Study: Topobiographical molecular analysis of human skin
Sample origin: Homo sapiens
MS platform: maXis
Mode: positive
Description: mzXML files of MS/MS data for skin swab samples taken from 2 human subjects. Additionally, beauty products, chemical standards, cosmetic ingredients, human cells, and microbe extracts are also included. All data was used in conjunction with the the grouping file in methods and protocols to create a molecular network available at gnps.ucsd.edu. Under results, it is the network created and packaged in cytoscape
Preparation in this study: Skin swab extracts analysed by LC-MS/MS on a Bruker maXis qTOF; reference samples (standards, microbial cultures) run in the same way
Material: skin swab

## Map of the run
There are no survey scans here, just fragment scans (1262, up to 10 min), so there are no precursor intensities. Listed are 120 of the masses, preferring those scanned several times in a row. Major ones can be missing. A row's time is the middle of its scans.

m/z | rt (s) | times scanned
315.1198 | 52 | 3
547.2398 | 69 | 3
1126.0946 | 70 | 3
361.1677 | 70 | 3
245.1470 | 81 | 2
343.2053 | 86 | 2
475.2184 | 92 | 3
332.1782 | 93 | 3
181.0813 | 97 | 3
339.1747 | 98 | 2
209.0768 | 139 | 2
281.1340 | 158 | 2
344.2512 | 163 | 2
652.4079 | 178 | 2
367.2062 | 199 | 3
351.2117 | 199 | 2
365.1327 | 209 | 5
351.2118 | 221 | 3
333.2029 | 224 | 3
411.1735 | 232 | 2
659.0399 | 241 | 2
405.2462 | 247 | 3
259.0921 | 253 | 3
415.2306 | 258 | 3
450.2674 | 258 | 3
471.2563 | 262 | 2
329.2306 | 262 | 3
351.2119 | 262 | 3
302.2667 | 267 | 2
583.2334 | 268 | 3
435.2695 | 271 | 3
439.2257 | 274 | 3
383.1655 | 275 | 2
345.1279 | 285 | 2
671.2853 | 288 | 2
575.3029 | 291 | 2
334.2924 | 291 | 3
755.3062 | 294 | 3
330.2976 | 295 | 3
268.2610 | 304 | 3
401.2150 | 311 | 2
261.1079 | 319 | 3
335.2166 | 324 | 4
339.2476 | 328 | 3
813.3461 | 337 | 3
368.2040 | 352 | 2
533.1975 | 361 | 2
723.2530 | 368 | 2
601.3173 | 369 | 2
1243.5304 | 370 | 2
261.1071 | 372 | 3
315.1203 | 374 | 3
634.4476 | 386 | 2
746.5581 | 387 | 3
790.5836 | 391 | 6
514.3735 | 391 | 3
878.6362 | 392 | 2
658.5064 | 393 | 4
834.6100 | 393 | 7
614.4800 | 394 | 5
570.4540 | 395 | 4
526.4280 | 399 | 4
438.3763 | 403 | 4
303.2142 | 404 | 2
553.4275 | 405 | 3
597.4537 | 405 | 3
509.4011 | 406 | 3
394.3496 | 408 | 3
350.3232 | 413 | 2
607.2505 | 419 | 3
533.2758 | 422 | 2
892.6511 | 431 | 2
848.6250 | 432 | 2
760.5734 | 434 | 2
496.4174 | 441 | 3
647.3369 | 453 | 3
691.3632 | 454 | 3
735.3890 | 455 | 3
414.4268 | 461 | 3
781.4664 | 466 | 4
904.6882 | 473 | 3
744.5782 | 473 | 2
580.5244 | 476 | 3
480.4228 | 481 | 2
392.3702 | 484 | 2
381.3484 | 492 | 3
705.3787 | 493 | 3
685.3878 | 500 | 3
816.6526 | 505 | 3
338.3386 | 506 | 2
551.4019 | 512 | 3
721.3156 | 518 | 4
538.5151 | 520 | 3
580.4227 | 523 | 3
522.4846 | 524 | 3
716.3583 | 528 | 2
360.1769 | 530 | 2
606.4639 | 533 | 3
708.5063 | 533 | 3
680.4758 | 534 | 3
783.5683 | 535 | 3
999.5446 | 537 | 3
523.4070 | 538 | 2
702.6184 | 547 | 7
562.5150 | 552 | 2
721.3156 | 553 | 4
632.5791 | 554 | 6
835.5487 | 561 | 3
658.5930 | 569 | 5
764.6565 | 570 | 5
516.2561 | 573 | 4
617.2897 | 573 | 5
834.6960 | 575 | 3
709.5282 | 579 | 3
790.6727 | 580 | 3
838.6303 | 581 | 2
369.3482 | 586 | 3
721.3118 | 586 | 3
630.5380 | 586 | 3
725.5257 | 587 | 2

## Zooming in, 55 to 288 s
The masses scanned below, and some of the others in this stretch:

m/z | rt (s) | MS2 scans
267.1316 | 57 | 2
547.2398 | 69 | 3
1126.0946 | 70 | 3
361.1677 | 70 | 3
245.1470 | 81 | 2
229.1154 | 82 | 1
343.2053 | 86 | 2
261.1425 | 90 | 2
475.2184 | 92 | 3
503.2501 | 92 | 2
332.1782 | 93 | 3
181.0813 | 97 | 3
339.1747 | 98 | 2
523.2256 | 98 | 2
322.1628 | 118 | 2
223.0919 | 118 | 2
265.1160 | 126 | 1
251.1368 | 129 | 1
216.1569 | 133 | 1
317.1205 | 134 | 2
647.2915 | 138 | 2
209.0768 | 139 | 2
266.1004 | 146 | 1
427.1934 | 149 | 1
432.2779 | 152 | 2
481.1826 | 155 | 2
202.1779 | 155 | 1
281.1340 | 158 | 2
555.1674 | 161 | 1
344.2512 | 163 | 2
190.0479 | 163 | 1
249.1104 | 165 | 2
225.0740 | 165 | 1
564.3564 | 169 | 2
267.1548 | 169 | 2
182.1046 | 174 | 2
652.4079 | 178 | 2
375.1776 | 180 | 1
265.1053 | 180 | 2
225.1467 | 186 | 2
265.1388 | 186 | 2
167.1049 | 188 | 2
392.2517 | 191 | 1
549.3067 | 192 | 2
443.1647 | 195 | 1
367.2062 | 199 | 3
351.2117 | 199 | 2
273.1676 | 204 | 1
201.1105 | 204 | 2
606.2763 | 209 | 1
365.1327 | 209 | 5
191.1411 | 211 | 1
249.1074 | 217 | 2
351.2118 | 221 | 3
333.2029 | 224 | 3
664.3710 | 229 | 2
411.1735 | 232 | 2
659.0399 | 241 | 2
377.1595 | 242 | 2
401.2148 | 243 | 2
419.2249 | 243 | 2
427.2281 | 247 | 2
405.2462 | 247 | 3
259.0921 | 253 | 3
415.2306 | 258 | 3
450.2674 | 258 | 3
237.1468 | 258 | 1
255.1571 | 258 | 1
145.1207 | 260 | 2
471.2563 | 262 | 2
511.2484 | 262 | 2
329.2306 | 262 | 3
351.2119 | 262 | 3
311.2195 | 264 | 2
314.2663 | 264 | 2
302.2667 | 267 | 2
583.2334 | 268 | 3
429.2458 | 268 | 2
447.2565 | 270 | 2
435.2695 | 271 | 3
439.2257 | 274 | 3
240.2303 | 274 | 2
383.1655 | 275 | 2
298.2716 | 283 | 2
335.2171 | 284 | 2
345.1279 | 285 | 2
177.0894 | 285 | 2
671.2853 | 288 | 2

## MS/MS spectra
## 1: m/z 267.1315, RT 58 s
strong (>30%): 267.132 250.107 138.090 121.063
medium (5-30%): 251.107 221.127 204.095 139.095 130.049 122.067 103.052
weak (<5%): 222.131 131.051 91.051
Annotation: Neutral losses: CH2O2 to 221.127, C5H7NO3 to 138.090. C13H19N2O4+; most likely C13H18N2O4 as [M+H]+. No structure assigned. Estimated probability 0.73.
Structure candidates for C13H18N2O4 [M+H]+, most likely first:
gamma-glutamyltyramine, NC(CCC(=O)NCCc1ccc(O)cc1)C(=O)O (0.14)
NC(=O)CCC(NCCc1ccc(O)cc1)C(=O)O (0.08)
other (0.78)

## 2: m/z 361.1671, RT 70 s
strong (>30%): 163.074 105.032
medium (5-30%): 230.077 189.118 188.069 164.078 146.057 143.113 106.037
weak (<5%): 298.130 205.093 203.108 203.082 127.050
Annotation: Ion formula probably C20H25O6+. Another ion of the same compound would help confirm this. Estimated probability 0.67.

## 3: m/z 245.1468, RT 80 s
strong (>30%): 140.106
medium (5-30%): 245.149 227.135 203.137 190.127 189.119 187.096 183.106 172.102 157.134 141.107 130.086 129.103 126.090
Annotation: Neutral losses: H2O to 227.135, C2H2O to 203.137. Ion formula probably C11H21N2O4+. A better scan would help confirm this. Estimated probability 0.80.

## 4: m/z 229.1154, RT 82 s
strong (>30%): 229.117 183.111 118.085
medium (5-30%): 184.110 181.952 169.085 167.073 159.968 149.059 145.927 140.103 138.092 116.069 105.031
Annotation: C10H17N2O4+; most likely C10H16N2O4 as [M+H]+. No structure assigned. A better scan would help confirm this. Estimated probability 0.77.
Structure candidates for C10H16N2O4 [M+H]+, most likely first:
Pyroglutamylvaline, CC(C)C(NC(=O)C1CCC(=O)N1)C(=O)O (0.26)
3-(3,6-dioxo-5-propan-2-ylpiperazin-2-yl)propanoic acid, CC(C)C1NC(=O)C(CCC(=O)O)NC1=O (0.09)
other (0.65)

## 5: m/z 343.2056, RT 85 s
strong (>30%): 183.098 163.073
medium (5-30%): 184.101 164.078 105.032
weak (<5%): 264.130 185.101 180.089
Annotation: The ion is C16H32NaO6+. Estimated probability 0.97.

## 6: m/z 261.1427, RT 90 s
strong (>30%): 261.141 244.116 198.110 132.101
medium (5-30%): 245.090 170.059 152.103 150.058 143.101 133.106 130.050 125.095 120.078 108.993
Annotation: Neutral losses: NH3 to 244.116, C5H7NO3 to 132.101. Tentatively gamma-Glutamylleucine, CC(C)CC(NC(=O)CCC(N)C(=O)O)C(=O)O or a related isomer (C11H20N2O5, [M+H]+). Estimated probability 0.58.
Structure candidates for C11H20N2O5 [M+H]+, most likely first:
gamma-Glutamylleucine, CC(C)CC(NC(=O)CCC(N)C(=O)O)C(=O)O (0.31)
gamma-Glu-Ile, CCC(C)C(NC(=O)CCC(N)C(=O)O)C(=O)O (0.14)
2-[[(4S)-4-amino-4-carboxybutanoyl]amino]hexanoic acid, CCCCC(NC(=O)CCC(N)C(=O)O)C(=O)O (0.07)
other (0.48)

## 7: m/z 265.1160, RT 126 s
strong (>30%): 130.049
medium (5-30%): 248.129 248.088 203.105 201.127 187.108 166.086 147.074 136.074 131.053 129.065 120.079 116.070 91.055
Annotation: Neutral losses: C5H7NO3 to 136.074. Fragments: 166.086 C9H12NO2+, 136.074 C8H10NO+, 130.049 C5H8NO3+. [M+H]+ of C13H16N2O4; best candidate, uncertain: Phenylacetylglutamine, NC(=O)CCC(NC(=O)Cc1ccccc1)C(=O)O. Estimated probability 0.57.
Structure candidates for C13H16N2O4 [M+H]+, most likely first:
Phenylacetylglutamine, NC(=O)CCC(NC(=O)Cc1ccccc1)C(=O)O (0.57)
other (0.43)

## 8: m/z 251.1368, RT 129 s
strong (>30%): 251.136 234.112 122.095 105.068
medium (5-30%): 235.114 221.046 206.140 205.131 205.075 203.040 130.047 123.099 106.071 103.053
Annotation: Neutral losses: CH2O2 to 205.131, C5H7NO3 to 122.095. Assigned product ions: 234.112 C13H16NO3+, 205.131 C12H17N2O+, 122.095 C8H12N+, 105.068 C8H9+, 103.053 C8H7+. C13H19N2O3+; most likely C13H18N2O3 as [M+H]+. No structure assigned. Estimated probability 0.82.
Structure candidates for C13H18N2O3 [M+H]+, most likely first:
5-amino-5-oxo-2-(2-phenylethylamino)pentanoic acid, NC(=O)CCC(NCCc1ccccc1)C(=O)O (0.14)
2-amino-5-oxo-5-(2-phenylethylamino)pentanoic acid, NC(CCC(=O)NCCc1ccccc1)C(=O)O (in silico) (0.05)
other (0.81)

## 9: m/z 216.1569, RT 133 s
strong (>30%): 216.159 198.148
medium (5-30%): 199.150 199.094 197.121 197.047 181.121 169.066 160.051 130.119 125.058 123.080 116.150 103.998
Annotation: Ion formula probably C11H22NO3+. A better scan would help confirm this. Estimated probability 0.77.

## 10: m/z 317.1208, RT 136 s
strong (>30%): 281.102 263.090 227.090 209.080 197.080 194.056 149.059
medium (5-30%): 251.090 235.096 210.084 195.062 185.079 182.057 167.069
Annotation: C14H21O8+; most likely C14H20O8 as [M+H]+. No structure assigned. Estimated probability 0.97.

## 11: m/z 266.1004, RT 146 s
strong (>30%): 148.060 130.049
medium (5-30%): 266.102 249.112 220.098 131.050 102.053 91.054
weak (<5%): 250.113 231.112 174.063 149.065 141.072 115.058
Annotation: Assigned ions: 148.060 C5H10NO4+, 130.049 C5H8NO3+, 102.053 C4H8NO2+. [M+H]+ of C13H15NO5, probably N-Phenylacetylglutamic acid, O=C(O)CCC(NC(=O)Cc1ccccc1)C(=O)O. Estimated probability 0.79.
Structure candidates for C13H15NO5 [M+H]+, most likely first:
N-Phenylacetylglutamic acid, O=C(O)CCC(NC(=O)Cc1ccccc1)C(=O)O (0.79)
other (0.21)

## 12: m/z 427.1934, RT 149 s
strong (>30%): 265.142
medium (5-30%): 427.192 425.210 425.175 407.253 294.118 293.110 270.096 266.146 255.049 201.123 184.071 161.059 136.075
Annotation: Neutral losses: C6H10O5 to 265.142. Ion formula probably C21H31O9+. Another ion of the same compound would help confirm this. Estimated probability 0.50.

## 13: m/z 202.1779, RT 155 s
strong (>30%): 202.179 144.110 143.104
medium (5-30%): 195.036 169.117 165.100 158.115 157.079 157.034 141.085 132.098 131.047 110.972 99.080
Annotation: Neutral losses: C3H9N to 143.104. Ion formula probably C11H24NO2+. A better scan would help confirm this. Estimated probability 0.74.

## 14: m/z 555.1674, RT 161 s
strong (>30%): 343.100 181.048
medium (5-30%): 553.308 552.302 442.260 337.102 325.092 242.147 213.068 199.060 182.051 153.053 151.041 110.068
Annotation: Ion formula probably C25H31O14+. A better scan would help confirm this. Estimated probability 0.88.

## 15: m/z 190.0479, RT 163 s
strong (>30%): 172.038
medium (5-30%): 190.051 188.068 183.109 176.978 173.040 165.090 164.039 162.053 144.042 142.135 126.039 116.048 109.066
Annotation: Neutral losses: H2O to 172.038, CO to 162.053, CH2O2 to 144.042. Tentatively alpha-cyano-4-hydroxycinnamic acid, N#CC(=Cc1ccc(O)cc1)C(=O)O or a related isomer (C10H7NO3, [M+H]+). A better scan would help confirm this. Estimated probability 0.62.
Structure candidates for C10H7NO3 [M+H]+, most likely first:
alpha-cyano-4-hydroxycinnamic acid, N#CC(=Cc1ccc(O)cc1)C(=O)O (0.33)
3-(4-hydroxyphenyl)-2-isocyanoprop-2-enoic acid, [C-]#[N+]C(=Cc1ccc(O)cc1)C(=O)O (0.04)
3-cyano-2-(4-hydroxyphenyl)prop-2-enoic acid, N#CC=C(C(=O)O)c1ccc(O)cc1 (0.04)
other (0.59)

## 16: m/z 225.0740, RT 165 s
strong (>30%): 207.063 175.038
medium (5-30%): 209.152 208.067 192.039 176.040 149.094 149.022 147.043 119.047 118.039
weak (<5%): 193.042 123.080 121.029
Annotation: Neutral losses: H2O to 207.063. Assigned ions: 207.063 C11H11O4+, 175.038 C10H7O3+, 149.022 C8H5O3+, 147.043 C9H7O2+, 123.080 C8H11O+, 119.047 C8H7O+. [M+H]+ of C11H12O5, probably Sinapic acid, COc1cc(C=CC(=O)O)cc(OC)c1O. Estimated probability 0.89.
Structure candidates for C11H12O5 [M+H]+, most likely first:
Sinapic acid, COc1cc(C=CC(=O)O)cc(OC)c1O (0.89)
other (0.11)

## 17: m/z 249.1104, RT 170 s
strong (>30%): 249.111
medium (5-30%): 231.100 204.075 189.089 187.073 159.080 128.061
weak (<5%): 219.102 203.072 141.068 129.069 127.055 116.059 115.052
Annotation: Assigned ions: 231.100 C14H15O3+, 189.089 C12H13O2+, 187.073 C12H11O2+, 159.080 C11H11O+. The ion is C14H17O4+. Estimated probability 1.00.

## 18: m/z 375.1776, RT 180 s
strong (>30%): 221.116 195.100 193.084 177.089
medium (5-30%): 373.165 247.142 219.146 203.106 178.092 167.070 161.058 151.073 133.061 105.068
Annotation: Ion formula probably C21H27O6+. A better scan would help confirm this. Estimated probability 0.90.

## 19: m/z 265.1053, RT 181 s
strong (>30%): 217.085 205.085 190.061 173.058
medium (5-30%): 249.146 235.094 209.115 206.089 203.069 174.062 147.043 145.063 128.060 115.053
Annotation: Assigned ions: 205.085 C12H13O3+, 173.058 C11H9O2+. The ion is C14H17O5+. Estimated probability 1.00.

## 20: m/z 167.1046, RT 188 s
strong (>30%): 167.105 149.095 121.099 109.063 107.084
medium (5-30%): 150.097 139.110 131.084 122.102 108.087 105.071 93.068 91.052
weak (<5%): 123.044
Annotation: Neutral losses: H2O to 149.095, 2 H2O to 131.084, CH2O2 to 121.099, C2H4O2 to 107.084. Ion formula probably C8H16NaO2+.

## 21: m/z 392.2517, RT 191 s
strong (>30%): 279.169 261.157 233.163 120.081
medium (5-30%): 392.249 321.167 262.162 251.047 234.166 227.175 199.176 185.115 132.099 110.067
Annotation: Fragments: 279.169 C15H23N2O3+, 261.157 C15H21N2O2+, 233.163 C14H21N2O+, 120.081 C8H10N+. C21H34N3O4+; most likely C21H33N3O4 as [M+H]+. No structure assigned. Estimated probability 0.75.
Structure candidates for C21H33N3O4 [M+H]+, most likely first:
Phe-Leu-Leu, CC(C)CC(NC(=O)C(CC(C)C)NC(=O)C(N)Cc1ccccc1)C(=O)O (0.20)
Phe-Leu-Ile, CCC(C)C(NC(=O)C(CC(C)C)NC(=O)C(N)Cc1ccccc1)C(=O)O (0.11)
Leu-Phe-Leu, CC(C)CC(N)C(=O)NC(Cc1ccccc1)C(=O)NC(CC(C)C)C(=O)O (0.06)
Phe-Ile-Leu, CCC(C)C(NC(=O)C(N)Cc1ccccc1)C(=O)NC(CC(C)C)C(=O)O (0.05)
Phe-Ile-Ile, CCC(C)C(NC(=O)C(NC(=O)C(N)Cc1ccccc1)C(C)CC)C(=O)O (0.03)
other (0.55)

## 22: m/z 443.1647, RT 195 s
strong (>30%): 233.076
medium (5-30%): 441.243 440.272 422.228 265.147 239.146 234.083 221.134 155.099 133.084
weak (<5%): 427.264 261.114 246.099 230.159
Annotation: Ion formula probably C22H28NaO8+. A better scan would help confirm this. Estimated probability 0.87.

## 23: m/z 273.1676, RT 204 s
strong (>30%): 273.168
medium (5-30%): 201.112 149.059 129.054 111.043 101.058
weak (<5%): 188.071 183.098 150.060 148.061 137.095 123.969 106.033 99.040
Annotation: Ion formula probably C14H25O5+. A better scan would help confirm this.

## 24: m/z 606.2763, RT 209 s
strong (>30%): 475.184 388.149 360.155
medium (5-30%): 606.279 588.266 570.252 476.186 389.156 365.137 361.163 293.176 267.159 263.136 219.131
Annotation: Neutral losses: H2O to 588.266, 2 H2O to 570.252. Fragment formulas: 588.266 C28H38N5O9+, 570.252 C28H36N5O8+, 388.149 C19H22N3O6+, 365.137 C22H21O5+. Ion formula probably C28H40N5O10+. Estimated probability 0.60.

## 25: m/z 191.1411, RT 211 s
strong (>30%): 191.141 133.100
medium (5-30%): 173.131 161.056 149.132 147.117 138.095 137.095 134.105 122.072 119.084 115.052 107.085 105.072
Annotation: Neutral losses: H2O to 173.131. Ion formula probably C13H19O+. Estimated probability 0.82.

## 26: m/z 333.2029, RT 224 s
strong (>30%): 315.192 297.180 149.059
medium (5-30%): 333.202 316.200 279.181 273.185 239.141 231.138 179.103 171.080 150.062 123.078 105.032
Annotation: The ion is C18H30NaO4+. Another ion of the same compound would help confirm this. Estimated probability 0.92.

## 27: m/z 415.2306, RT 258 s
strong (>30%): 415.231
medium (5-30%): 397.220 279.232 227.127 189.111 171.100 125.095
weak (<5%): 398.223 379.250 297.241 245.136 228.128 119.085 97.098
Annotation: The ion is C21H35O8+. Possibly formed in the source. Estimated probability 0.95.

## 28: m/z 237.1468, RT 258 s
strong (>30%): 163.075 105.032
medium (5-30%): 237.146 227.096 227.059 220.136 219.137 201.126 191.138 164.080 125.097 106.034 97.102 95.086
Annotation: Neutral losses: H2O to 219.137, 2 H2O to 201.126. Fragments: 219.137 C14H19O2+, 163.075 C10H11O2+, 105.032 C7H5O+. Ion formula probably C14H21O3+. Estimated probability 0.83.

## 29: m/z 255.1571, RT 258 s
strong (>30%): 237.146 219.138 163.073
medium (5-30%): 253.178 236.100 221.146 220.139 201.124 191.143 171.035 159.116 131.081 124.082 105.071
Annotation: Neutral losses: H2O to 237.146, 3 H2O to 201.124. Ion formula probably C14H23O4+.

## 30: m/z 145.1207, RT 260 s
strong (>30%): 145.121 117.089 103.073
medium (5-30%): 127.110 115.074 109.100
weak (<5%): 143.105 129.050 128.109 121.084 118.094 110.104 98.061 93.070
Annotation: Assigned ions: 127.110 C8H15O+, 117.089 C6H13O2+, 109.100 C8H13+, 103.073 C5H11O2+. C8H17O2+; most likely C8H16O2 as [M+H]+. No structure assigned. Estimated probability 0.98. Class: Fatty Acyls.
Structure candidates for C8H16O2 [M+H]+, most likely first:
Valproic acid, CCCC(CCC)C(=O)O (0.19)
octanoate, CCCCCCCC(=O)O (0.10)
Methyl heptanoate, CCCCCCC(=O)OC (0.07)
2-Ethylhexanoic acid, CCCCC(CC)C(=O)O (0.05)
2-Methylheptanoic acid, CCCCCC(C)C(=O)O (0.05)
other (0.54)

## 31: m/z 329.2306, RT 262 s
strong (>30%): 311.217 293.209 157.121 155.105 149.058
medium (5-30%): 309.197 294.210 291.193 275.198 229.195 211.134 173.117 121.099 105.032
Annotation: Assigned ions: 293.209 C18H29O3+, 149.058 C9H9O2+. The ion is C18H33O5+. Estimated probability 0.98.

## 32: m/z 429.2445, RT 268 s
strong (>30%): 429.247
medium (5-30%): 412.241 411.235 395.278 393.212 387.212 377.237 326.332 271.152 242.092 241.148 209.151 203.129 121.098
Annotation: Neutral losses: H2O to 411.235. Ion formula probably C22H37O8+. Another ion of the same compound would help confirm this.

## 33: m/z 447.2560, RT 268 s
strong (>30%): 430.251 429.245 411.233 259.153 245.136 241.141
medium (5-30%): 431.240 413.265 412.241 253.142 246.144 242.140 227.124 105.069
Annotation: Neutral losses: H2O to 429.245, 2 H2O to 411.233. Ion formula probably C22H39O9+.

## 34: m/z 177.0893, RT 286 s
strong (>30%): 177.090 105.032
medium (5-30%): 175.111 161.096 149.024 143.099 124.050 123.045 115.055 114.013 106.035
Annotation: Fragments: 123.045 C7H7O2+, 115.055 C9H7+, 105.032 C7H5O+. The ion is C11H13O2+. Estimated probability 0.99.

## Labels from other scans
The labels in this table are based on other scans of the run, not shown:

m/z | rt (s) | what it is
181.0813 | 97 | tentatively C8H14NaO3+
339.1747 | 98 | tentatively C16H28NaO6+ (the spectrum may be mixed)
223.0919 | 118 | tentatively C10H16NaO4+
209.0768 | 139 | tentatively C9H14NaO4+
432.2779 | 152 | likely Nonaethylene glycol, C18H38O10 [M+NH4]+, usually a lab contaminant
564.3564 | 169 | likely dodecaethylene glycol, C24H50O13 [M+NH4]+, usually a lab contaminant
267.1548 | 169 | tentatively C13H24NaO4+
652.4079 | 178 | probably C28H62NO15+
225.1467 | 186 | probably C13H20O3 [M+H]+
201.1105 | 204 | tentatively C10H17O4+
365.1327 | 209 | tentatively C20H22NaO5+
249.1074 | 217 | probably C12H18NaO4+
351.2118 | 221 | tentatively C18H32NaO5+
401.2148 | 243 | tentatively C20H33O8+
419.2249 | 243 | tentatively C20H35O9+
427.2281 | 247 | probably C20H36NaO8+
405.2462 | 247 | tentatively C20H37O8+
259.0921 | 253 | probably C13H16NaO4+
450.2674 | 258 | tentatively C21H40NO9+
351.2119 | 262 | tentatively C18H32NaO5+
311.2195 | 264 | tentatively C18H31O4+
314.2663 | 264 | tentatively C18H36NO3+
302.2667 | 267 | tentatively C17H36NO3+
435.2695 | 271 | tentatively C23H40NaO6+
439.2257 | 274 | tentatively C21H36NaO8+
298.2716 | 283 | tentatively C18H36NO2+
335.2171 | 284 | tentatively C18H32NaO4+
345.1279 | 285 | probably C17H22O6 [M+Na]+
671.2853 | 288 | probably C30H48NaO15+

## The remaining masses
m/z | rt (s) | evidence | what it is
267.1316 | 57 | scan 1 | probably C13H18N2O4 [M+H]+
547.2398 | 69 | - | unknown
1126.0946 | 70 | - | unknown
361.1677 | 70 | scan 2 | tentatively C20H25O6+
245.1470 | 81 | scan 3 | tentatively C11H21N2O4+
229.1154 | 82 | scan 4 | probably C10H16N2O4 [M+H]+
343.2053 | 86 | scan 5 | C16H32NaO6+
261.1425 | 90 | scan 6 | tentatively gamma-Glutamylleucine or an isomer, C11H20N2O5 [M+H]+
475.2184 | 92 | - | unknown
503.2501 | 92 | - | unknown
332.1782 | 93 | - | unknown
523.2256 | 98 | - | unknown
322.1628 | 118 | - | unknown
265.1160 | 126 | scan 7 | tentatively Phenylacetylglutamine, C13H16N2O4 [M+H]+
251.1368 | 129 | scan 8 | probably C13H18N2O3 [M+H]+
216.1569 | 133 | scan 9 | tentatively C11H22NO3+
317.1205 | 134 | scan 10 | probably C14H20O8 [M+H]+
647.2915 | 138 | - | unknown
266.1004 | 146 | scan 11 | likely N-Phenylacetylglutamic acid, C13H15NO5 [M+H]+
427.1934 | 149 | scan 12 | tentatively C21H31O9+
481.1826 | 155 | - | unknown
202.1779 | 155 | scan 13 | tentatively C11H24NO2+
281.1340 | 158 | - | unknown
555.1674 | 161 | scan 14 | tentatively C25H31O14+
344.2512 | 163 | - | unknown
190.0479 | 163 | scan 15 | tentatively alpha-cyano-4-hydroxycinnamic acid or an isomer, C10H7NO3 [M+H]+, usually a lab contaminant
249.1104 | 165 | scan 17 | C14H17O4+
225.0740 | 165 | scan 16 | likely Sinapic acid, C11H12O5 [M+H]+
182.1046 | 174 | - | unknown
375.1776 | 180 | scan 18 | tentatively C21H27O6+
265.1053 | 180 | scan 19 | C14H17O5+
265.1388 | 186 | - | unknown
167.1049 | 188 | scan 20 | tentatively C8H16NaO2+
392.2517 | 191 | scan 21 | probably C21H33N3O4 [M+H]+
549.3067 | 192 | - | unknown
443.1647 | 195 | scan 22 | tentatively C22H28NaO8+
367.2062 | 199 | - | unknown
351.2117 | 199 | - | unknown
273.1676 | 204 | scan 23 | tentatively C14H25O5+
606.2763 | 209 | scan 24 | tentatively C28H40N5O10+
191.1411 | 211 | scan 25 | tentatively C13H19O+
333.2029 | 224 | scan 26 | probably C18H30NaO4+
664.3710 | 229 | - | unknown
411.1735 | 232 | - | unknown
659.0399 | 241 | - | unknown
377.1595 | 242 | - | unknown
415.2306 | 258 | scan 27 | probably C21H35O8+
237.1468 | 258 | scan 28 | tentatively C14H21O3+
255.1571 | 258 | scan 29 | tentatively C14H23O4+
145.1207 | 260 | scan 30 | probably C8H16O2 [M+H]+
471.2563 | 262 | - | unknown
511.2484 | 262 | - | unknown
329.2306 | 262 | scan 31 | C18H33O5+
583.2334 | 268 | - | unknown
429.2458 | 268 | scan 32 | tentatively C22H37O8+
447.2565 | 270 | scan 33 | tentatively C22H39O9+
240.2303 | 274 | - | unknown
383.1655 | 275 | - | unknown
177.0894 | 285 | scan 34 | C11H13O2+